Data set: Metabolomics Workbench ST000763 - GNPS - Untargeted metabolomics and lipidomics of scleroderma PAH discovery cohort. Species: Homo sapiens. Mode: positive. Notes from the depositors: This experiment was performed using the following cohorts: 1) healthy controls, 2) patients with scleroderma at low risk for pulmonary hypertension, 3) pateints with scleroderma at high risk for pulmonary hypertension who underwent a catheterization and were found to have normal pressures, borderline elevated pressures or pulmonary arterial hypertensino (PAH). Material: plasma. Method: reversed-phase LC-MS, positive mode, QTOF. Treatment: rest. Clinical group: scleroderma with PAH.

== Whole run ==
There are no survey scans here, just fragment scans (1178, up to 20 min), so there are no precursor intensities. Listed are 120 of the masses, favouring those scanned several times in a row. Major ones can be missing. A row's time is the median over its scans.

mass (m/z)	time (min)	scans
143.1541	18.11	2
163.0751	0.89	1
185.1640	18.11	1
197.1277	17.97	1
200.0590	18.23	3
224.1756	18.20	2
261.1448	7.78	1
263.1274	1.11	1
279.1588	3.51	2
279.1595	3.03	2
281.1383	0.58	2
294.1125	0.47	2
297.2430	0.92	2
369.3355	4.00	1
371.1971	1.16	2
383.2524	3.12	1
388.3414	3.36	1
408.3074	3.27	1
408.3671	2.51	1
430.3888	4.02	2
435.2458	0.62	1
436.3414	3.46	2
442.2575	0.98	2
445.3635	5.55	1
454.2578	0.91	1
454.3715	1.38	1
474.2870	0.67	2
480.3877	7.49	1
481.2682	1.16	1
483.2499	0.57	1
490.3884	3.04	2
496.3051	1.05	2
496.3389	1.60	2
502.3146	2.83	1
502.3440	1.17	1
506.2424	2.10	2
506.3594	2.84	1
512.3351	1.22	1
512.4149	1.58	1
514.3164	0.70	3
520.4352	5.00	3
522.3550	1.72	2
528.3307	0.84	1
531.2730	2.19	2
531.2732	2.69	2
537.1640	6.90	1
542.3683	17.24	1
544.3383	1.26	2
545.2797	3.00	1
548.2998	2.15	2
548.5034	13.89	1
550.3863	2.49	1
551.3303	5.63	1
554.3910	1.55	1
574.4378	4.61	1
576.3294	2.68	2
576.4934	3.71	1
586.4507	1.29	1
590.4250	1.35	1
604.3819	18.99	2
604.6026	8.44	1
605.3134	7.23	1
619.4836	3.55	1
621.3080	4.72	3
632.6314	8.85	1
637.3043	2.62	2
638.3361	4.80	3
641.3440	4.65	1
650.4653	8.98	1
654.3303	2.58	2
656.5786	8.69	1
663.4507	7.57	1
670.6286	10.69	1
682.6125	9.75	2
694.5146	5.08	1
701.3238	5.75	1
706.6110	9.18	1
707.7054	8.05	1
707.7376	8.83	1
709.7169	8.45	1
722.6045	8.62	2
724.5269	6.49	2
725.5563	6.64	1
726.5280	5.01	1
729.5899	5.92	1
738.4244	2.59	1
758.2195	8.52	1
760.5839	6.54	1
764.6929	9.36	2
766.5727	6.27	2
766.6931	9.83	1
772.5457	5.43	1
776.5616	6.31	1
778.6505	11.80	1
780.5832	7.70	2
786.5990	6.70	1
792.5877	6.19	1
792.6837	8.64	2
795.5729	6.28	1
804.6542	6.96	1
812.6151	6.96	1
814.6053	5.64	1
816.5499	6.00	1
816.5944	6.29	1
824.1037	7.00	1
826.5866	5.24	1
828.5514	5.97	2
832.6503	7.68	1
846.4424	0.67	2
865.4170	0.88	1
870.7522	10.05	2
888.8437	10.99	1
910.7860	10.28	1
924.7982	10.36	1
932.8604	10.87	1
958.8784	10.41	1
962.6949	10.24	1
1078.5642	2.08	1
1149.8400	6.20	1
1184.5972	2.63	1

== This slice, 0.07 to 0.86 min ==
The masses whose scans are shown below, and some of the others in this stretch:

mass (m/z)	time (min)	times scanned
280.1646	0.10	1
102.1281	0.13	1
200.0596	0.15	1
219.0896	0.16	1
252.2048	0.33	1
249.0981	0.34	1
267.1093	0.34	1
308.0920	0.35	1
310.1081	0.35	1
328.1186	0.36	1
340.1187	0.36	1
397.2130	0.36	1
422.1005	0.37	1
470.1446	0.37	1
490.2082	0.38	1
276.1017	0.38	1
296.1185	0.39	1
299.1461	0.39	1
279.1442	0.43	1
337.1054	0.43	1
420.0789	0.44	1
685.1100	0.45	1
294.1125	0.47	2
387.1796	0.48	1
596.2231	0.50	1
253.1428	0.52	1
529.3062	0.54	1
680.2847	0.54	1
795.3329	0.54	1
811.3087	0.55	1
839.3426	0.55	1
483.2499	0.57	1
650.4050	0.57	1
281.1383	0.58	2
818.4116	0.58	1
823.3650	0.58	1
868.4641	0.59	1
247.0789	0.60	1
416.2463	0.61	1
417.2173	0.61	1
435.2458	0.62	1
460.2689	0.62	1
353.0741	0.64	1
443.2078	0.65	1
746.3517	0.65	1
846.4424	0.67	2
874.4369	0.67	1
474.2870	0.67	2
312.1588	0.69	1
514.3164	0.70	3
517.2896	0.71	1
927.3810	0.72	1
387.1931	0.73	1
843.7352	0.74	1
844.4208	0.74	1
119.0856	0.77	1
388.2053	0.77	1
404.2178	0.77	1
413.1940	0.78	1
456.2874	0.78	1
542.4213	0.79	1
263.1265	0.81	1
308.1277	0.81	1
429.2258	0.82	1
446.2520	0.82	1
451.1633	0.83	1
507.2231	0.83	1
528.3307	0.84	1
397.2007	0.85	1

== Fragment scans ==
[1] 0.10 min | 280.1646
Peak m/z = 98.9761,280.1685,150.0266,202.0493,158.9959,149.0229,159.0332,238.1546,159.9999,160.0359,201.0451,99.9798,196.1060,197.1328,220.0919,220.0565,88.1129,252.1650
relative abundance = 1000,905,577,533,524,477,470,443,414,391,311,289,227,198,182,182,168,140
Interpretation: Losses from the precursor: C2H2O to 238.1546. Fragments with one fitting formula: 88.1129 C5H14N+.

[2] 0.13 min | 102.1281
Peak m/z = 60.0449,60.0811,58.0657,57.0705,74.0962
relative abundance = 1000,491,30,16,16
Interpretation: Losses from the precursor: C3H6 to 60.0811. Fragments with one fitting formula: 60.0811 C3H10N+.

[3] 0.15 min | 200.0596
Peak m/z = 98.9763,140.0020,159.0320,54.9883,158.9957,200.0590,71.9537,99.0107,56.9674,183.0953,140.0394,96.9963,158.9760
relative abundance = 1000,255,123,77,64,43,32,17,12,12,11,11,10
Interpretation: Probably not a sample metabolite as such: calcium adduct ion, CaC7H14NO3+.

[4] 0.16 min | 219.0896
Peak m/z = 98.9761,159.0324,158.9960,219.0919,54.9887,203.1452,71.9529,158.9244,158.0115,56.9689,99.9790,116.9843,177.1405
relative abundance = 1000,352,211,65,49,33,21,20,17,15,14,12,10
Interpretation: Likely metal adduct ion.

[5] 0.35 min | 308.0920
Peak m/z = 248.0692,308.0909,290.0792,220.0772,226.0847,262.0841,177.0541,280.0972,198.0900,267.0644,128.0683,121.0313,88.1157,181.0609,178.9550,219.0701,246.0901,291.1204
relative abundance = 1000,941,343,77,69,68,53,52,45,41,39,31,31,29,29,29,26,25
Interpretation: Candidate ion formulas, none certain: C10H18N3O6S+, score 0.13.

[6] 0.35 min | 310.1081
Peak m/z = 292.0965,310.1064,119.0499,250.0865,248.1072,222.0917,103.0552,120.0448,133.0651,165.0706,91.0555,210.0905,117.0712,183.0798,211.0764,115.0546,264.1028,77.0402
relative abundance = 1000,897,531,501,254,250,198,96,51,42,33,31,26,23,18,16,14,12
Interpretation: [M+H]+ of C18H15NO4; best candidate, uncertain: O=C(O)CCc1nc(-c2ccc(O)cc2)c(-c2ccccc2)o1. Likely class: Azoles.
Peak assignments: 310.1064 C18H16NO4+ precursor; 292.0965 C18H14NO3+ (loss of H2O); 250.0865 C16H12NO2+ (loss of C2H4O2); 248.1072 C17H14NO+ (loss of CH2O3); 222.0917 C15H12NO+ (loss of C3H4O3); 165.0706 C13H9+; 133.0651 C9H9O+; 120.0448 C7H6NO+; 119.0499 C8H7O+; 103.0552 C8H7+
Chance of each structure for C18H15NO4 [M+H]+: O=C(O)CCc1nc(-c2ccc(O)cc2)c(-c2ccccc2)o1 0.53; O=C(O)CCc1nc(-c2ccccc2)c(-c2ccc(O)cc2)o1 0.11; not listed 0.36

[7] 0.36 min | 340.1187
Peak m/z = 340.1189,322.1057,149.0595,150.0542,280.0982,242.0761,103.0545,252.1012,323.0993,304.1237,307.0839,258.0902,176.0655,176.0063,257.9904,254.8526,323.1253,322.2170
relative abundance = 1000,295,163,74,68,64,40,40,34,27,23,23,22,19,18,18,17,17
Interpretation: Best ion formula, uncertain: C19H18NO5+.
Peak assignments: 340.1189 C19H18NO5+ precursor; 322.1057 C19H16NO4+ (loss of H2O); 280.0982 C17H14NO3+ (loss of C2H4O2); 258.0902 C18H12NO+; 252.1012 C16H14NO2+ (loss of C3H4O3); 150.0542 C8H8NO2+; 149.0595 C9H9O2+; 103.0545 C8H7+

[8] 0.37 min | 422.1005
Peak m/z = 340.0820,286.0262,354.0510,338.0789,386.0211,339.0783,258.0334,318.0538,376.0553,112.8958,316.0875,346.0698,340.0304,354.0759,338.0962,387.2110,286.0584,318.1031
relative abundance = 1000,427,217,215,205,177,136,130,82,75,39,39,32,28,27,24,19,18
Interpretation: Candidate ion formulas, none certain: C18H20N3O7S+, score 0.74; C20H21ClNO7+, score 0.24. The first would be C18H19N3O7S as [M+H]+. If C18H20N3O7S+: fragment formulas: 340.0820 C18H14NO6+, 318.0538 C14H12N3O4S+, 258.0334 C12H8N3O2S+.

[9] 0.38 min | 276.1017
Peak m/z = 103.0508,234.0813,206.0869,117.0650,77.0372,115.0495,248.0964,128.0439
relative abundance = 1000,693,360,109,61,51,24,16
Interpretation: Best ion formula, uncertain: C18H14NO2+.

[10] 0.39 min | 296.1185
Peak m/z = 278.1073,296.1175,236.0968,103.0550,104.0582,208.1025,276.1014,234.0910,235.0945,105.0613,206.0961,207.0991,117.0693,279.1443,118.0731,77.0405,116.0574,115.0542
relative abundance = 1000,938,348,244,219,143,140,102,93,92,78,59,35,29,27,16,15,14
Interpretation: Best ion formula, uncertain: C18H16NO3+. What was isolated is the M+2 isotope of that ion.

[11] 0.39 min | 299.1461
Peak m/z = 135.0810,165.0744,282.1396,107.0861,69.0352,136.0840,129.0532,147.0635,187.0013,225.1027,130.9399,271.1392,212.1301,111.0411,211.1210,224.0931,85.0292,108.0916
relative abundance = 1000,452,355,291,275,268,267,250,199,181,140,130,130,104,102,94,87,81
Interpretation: Fragments with one fitting formula: 135.0810 C9H11O+, 107.0861 C8H11+, 85.0292 C4H5O2+.

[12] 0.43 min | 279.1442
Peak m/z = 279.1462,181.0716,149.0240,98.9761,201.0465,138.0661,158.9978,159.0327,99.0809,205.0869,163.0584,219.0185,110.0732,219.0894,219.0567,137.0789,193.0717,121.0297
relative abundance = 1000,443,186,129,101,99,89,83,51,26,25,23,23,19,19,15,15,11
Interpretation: [M+H]+ of C13H18N4O3, probably Pentoxifylline, CC(=O)CCCCn1c(=O)c2c(ncn2C)n(C)c1=O.
Peak assignments: 279.1462 C13H19N4O3+ precursor; 181.0716 C7H9N4O2+ (*n1c(=O)c2c(ncn2C)n(C)c1=O); 149.0240 C8H5O3+; 138.0661 C6H8N3O+; 99.0809 C6H11O+ (*CCCCC(C)=O)
Chance of each structure for C13H18N4O3 [M+H]+: Pentoxifylline, CC(=O)CCCCn1c(=O)c2c(ncn2C)n(C)c1=O 0.72; CC(=O)CCCCOc1nc(=O)n(C)c2ncn(C)c12 0.03; not listed 0.25

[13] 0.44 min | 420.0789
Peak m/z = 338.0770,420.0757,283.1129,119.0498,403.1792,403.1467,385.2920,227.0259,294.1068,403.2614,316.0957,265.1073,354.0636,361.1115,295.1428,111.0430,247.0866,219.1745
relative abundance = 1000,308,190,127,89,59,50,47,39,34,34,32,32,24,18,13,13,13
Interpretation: Candidate ion formulas, none certain: C17H23KN3O3S2+, score 0.69. The first would be C17H23N3O3S2 as [M+K]+. If C17H23KN3O3S2+: fragments: 338.0770 C13H21KN3OS2+, 283.1129 C13H19N2O3S+, 119.0498 C8H7O+.

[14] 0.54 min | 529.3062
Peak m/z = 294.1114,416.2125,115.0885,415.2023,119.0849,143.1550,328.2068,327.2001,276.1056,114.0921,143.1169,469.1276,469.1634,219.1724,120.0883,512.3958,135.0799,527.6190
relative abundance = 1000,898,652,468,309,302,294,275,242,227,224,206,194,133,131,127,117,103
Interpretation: Fragments with one fitting formula: 143.1550 C8H19N2+, 119.0849 C9H11+, 114.0921 C6H12NO+.

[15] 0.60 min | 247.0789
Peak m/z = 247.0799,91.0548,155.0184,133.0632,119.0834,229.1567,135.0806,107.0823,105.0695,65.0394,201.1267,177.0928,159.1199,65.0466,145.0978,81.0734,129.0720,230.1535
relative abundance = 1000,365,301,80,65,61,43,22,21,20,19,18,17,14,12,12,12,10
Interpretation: Best ion formula, uncertain: C14H15O2S+.

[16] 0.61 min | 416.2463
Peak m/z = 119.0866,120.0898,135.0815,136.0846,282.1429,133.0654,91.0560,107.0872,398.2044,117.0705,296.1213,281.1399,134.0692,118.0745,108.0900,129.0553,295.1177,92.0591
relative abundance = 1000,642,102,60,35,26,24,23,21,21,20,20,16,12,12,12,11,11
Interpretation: Fragments with one fitting formula: 135.0815 C9H11O+, 119.0866 C9H11+.

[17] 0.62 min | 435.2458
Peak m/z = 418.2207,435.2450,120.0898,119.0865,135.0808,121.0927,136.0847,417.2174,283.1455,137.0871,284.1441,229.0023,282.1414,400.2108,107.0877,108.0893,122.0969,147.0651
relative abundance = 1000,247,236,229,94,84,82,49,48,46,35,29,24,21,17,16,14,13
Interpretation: Losses from the precursor: NH3 to 418.2207. Fragments with one fitting formula: 135.0808 C9H11O+, 119.0865 C9H11+.

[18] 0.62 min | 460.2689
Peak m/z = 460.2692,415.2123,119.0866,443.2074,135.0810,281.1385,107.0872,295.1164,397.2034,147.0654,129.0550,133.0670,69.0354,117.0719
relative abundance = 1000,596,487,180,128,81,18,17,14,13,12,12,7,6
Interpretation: Best ion formula, uncertain: C26H38NO6+.
Peak assignments: 460.2692 C26H38NO6+ precursor; 415.2123 C24H31O6+ (loss of C2H7N); 281.1385 C15H21O5+; 135.0810 C9H11O+; 119.0866 C9H11+

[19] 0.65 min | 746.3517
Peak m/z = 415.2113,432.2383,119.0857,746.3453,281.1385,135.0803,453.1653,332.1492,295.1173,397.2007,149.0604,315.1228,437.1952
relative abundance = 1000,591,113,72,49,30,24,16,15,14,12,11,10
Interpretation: Candidate ion formulas, none certain: C43H56NO6S2+, score 0.25. Fragments with one fitting formula: 119.0857 C9H11+.

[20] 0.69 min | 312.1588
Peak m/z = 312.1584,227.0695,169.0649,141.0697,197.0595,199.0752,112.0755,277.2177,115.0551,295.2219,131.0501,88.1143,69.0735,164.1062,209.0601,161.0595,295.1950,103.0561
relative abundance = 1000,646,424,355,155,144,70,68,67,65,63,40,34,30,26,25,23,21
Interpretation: [M+H]+ of C19H21NO3, probably Piperettine, O=C(C=CC=CC=Cc1ccc2c(c1)OCO2)N1CCCCC1.
Peak assignments: 312.1584 C19H22NO3+ precursor; 227.0695 C14H11O3+ (*C(=O)C=CC=CC=Cc1ccc2c(c1)OCO2); 199.0752 C13H11O2+ (*C=CC=CC=Cc1ccc2c(c1)OCO2); 197.0595 C13H9O2+; 169.0649 C12H9O+; 164.1062 C10H14NO+ (*C=CC=CC(=O)N1CCCCC1); 141.0697 C11H9+; 131.0501 C9H7O+; 115.0551 C9H7+; 112.0755 C6H10NO+ (*C(=O)N1CCCCC1)
Chance of each structure for C19H21NO3 [M+H]+: Piperettine, O=C(C=CC=CC=Cc1ccc2c(c1)OCO2)N1CCCCC1 0.71; not listed 0.29

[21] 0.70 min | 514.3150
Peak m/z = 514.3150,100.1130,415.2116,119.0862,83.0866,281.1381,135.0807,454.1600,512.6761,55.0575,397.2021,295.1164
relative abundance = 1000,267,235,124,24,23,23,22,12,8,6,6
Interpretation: Candidate ion formulas, none certain: C30H44NO6+, score 0.60. If C30H44NO6+: assigned product ions: 415.2116 C24H31O6+, 281.1381 C15H21O5+, 135.0807 C9H11O+, 119.0862 C9H11+, 100.1130 C6H14N+, 83.0866 C6H11+.

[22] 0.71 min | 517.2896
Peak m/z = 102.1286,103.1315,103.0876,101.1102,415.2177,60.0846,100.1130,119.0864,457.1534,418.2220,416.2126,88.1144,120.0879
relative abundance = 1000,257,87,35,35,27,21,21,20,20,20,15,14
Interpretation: Fragments with one fitting formula: 103.0876 C4H11N2O+, 102.1286 C6H16N+.

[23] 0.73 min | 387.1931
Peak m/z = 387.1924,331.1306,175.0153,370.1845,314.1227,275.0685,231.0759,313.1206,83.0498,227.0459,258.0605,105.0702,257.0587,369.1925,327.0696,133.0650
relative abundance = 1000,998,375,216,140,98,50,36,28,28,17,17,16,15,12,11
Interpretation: Best ion formula, uncertain: C21H27N2O5+. This scan alone may not settle the call.
Peak assignments: 387.1924 C21H27N2O5+ precursor; 331.1306 C17H19N2O5+ (loss of C4H8); 231.0759 C12H11N2O3+

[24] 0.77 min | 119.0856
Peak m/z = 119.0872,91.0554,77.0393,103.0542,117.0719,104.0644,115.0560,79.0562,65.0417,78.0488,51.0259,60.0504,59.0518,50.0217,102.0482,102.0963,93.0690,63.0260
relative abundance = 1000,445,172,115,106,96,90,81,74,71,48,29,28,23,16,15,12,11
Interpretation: Losses from the precursor: C2H4 to 91.0554, C3H6 to 77.0393. Fragments with one fitting formula: 103.0542 C8H7+, 77.0393 C6H5+.

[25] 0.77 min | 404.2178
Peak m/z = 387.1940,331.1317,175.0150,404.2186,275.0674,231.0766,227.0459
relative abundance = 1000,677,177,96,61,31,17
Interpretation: Likely metal adduct ion.

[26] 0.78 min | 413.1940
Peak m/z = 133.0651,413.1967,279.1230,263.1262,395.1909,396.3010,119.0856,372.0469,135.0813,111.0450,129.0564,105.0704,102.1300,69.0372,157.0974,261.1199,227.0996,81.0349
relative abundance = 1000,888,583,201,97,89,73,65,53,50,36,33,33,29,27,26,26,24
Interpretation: Ion C24H29O6+, likely [M+H]+ of C24H28O6; structure open.
Peak assignments: 413.1967 C24H29O6+ precursor; 279.1230 C15H19O5+; 263.1262 C15H19O4+; 135.0813 C9H11O+; 133.0651 C9H9O+; 119.0856 C9H11+; 111.0450 C6H7O2+

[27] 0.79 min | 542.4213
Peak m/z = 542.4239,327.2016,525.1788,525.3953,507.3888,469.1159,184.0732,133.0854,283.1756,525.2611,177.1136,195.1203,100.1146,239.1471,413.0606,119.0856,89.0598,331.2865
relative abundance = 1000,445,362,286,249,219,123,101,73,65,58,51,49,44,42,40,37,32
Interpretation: Losses from the precursor: NH3 to 525.3953. Fragments with one fitting formula: 119.0856 C9H11+, 89.0598 C4H9O2+.

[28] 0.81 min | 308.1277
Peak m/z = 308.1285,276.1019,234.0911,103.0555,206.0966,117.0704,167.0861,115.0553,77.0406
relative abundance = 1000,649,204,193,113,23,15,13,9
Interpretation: Ion C19H18NO3+, likely [M+H]+ of C19H17NO3; structure open.
Peak assignments: 308.1285 C19H18NO3+ precursor; 276.1019 C18H14NO2+ (loss of CH4O); 234.0911 C16H12NO+ (loss of C3H6O2); 206.0966 C15H12N+

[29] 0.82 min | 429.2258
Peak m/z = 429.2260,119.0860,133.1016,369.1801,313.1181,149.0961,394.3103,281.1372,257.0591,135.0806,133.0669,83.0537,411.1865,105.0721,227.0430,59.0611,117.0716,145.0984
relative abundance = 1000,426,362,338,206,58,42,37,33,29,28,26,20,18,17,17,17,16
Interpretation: Fragments with one fitting formula: 133.1016 C10H13+, 119.0860 C9H11+.

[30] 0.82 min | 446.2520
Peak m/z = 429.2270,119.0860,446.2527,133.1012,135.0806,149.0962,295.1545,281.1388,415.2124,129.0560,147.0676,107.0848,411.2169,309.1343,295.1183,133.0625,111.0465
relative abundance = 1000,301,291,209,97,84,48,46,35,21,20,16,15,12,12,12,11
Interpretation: Best ion formula, uncertain: C25H36NO6+. Another ion of the same compound would help confirm this.
Peak assignments: 446.2527 C25H36NO6+ precursor; 429.2270 C25H33O6+ (loss of NH3); 295.1545 C16H23O5+; 281.1388 C15H21O5+; 149.0962 C10H13O+; 135.0806 C9H11O+; 133.1012 C10H13+; 119.0860 C9H11+

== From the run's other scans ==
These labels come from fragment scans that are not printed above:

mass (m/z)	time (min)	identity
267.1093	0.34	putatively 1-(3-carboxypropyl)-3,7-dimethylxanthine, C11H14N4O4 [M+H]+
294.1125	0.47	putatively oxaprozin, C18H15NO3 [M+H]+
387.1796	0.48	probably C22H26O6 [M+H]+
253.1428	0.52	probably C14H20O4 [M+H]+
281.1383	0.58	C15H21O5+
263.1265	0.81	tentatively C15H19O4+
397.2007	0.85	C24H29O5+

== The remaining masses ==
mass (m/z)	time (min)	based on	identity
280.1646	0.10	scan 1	unlabelled
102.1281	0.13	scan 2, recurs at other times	unlabelled (perhaps background, or a peak's tail)
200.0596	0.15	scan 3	probably a calcium adduct ion
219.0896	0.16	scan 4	probably a metal adduct ion
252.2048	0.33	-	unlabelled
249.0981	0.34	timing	probably [M+H-H2O]+ of the molecule that gives 267.1093 (putatively 1-(3-carboxypropyl)-3,7-dimethylxanthine)
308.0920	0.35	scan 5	unlabelled
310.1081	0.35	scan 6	tentatively O=C(O)CCc1nc(-c2ccc(O)cc2)c(-c2ccccc2)o1, C18H15NO4 [M+H]+
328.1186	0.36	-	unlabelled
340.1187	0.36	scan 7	tentatively C19H18NO5+
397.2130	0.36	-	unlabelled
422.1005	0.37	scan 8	unlabelled
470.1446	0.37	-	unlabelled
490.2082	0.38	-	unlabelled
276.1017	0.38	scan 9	tentatively C18H14NO2+
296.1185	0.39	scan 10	perhaps an isotope peak of C18H16NO3+
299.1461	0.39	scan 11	unlabelled
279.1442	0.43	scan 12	likely Pentoxifylline, C13H18N4O3 [M+H]+
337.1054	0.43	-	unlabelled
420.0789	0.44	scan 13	unlabelled
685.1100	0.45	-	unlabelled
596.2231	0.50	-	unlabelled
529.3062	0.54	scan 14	unlabelled
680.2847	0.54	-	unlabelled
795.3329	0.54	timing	probably [2M+Na]+ of the molecule that gives 387.1796 (C22H26O6)
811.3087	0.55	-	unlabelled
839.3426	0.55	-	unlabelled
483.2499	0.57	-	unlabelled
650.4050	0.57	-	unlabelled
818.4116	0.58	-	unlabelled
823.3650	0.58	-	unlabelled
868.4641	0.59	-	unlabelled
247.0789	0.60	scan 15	tentatively C14H15O2S+
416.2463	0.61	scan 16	unlabelled
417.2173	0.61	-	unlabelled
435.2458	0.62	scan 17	unlabelled
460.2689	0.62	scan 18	tentatively C26H38NO6+
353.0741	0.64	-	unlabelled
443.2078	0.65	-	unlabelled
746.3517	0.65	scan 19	unlabelled
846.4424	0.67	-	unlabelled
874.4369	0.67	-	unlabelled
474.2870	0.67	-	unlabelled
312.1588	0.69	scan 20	likely Piperettine, C19H21NO3 [M+H]+
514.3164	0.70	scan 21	unlabelled
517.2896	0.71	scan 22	unlabelled
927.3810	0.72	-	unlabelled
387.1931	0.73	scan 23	tentatively C21H27N2O5+
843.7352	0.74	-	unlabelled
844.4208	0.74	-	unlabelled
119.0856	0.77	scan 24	unlabelled
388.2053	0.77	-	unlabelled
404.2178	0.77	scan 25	probably a metal adduct ion
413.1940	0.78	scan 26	probably C24H28O6 [M+H]+
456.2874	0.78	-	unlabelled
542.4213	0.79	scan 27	unlabelled
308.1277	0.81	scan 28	probably C19H17NO3 [M+H]+
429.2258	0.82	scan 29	unlabelled
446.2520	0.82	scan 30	tentatively C25H36NO6+
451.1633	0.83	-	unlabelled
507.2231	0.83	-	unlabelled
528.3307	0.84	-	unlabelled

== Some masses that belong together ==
- At 0.34 min, 2 masses probably come from one molecule, putatively 1-(3-carboxypropyl)-3,7-dimethylxanthine (C11H14N4O4): 267.1093 [M+H]+ and 249.0981 [M+H-H2O]+.
- At 0.48 min, 2 masses probably come from one molecule, C22H26O6: 387.1796 [M+H]+ and 795.3329 [2M+Na]+.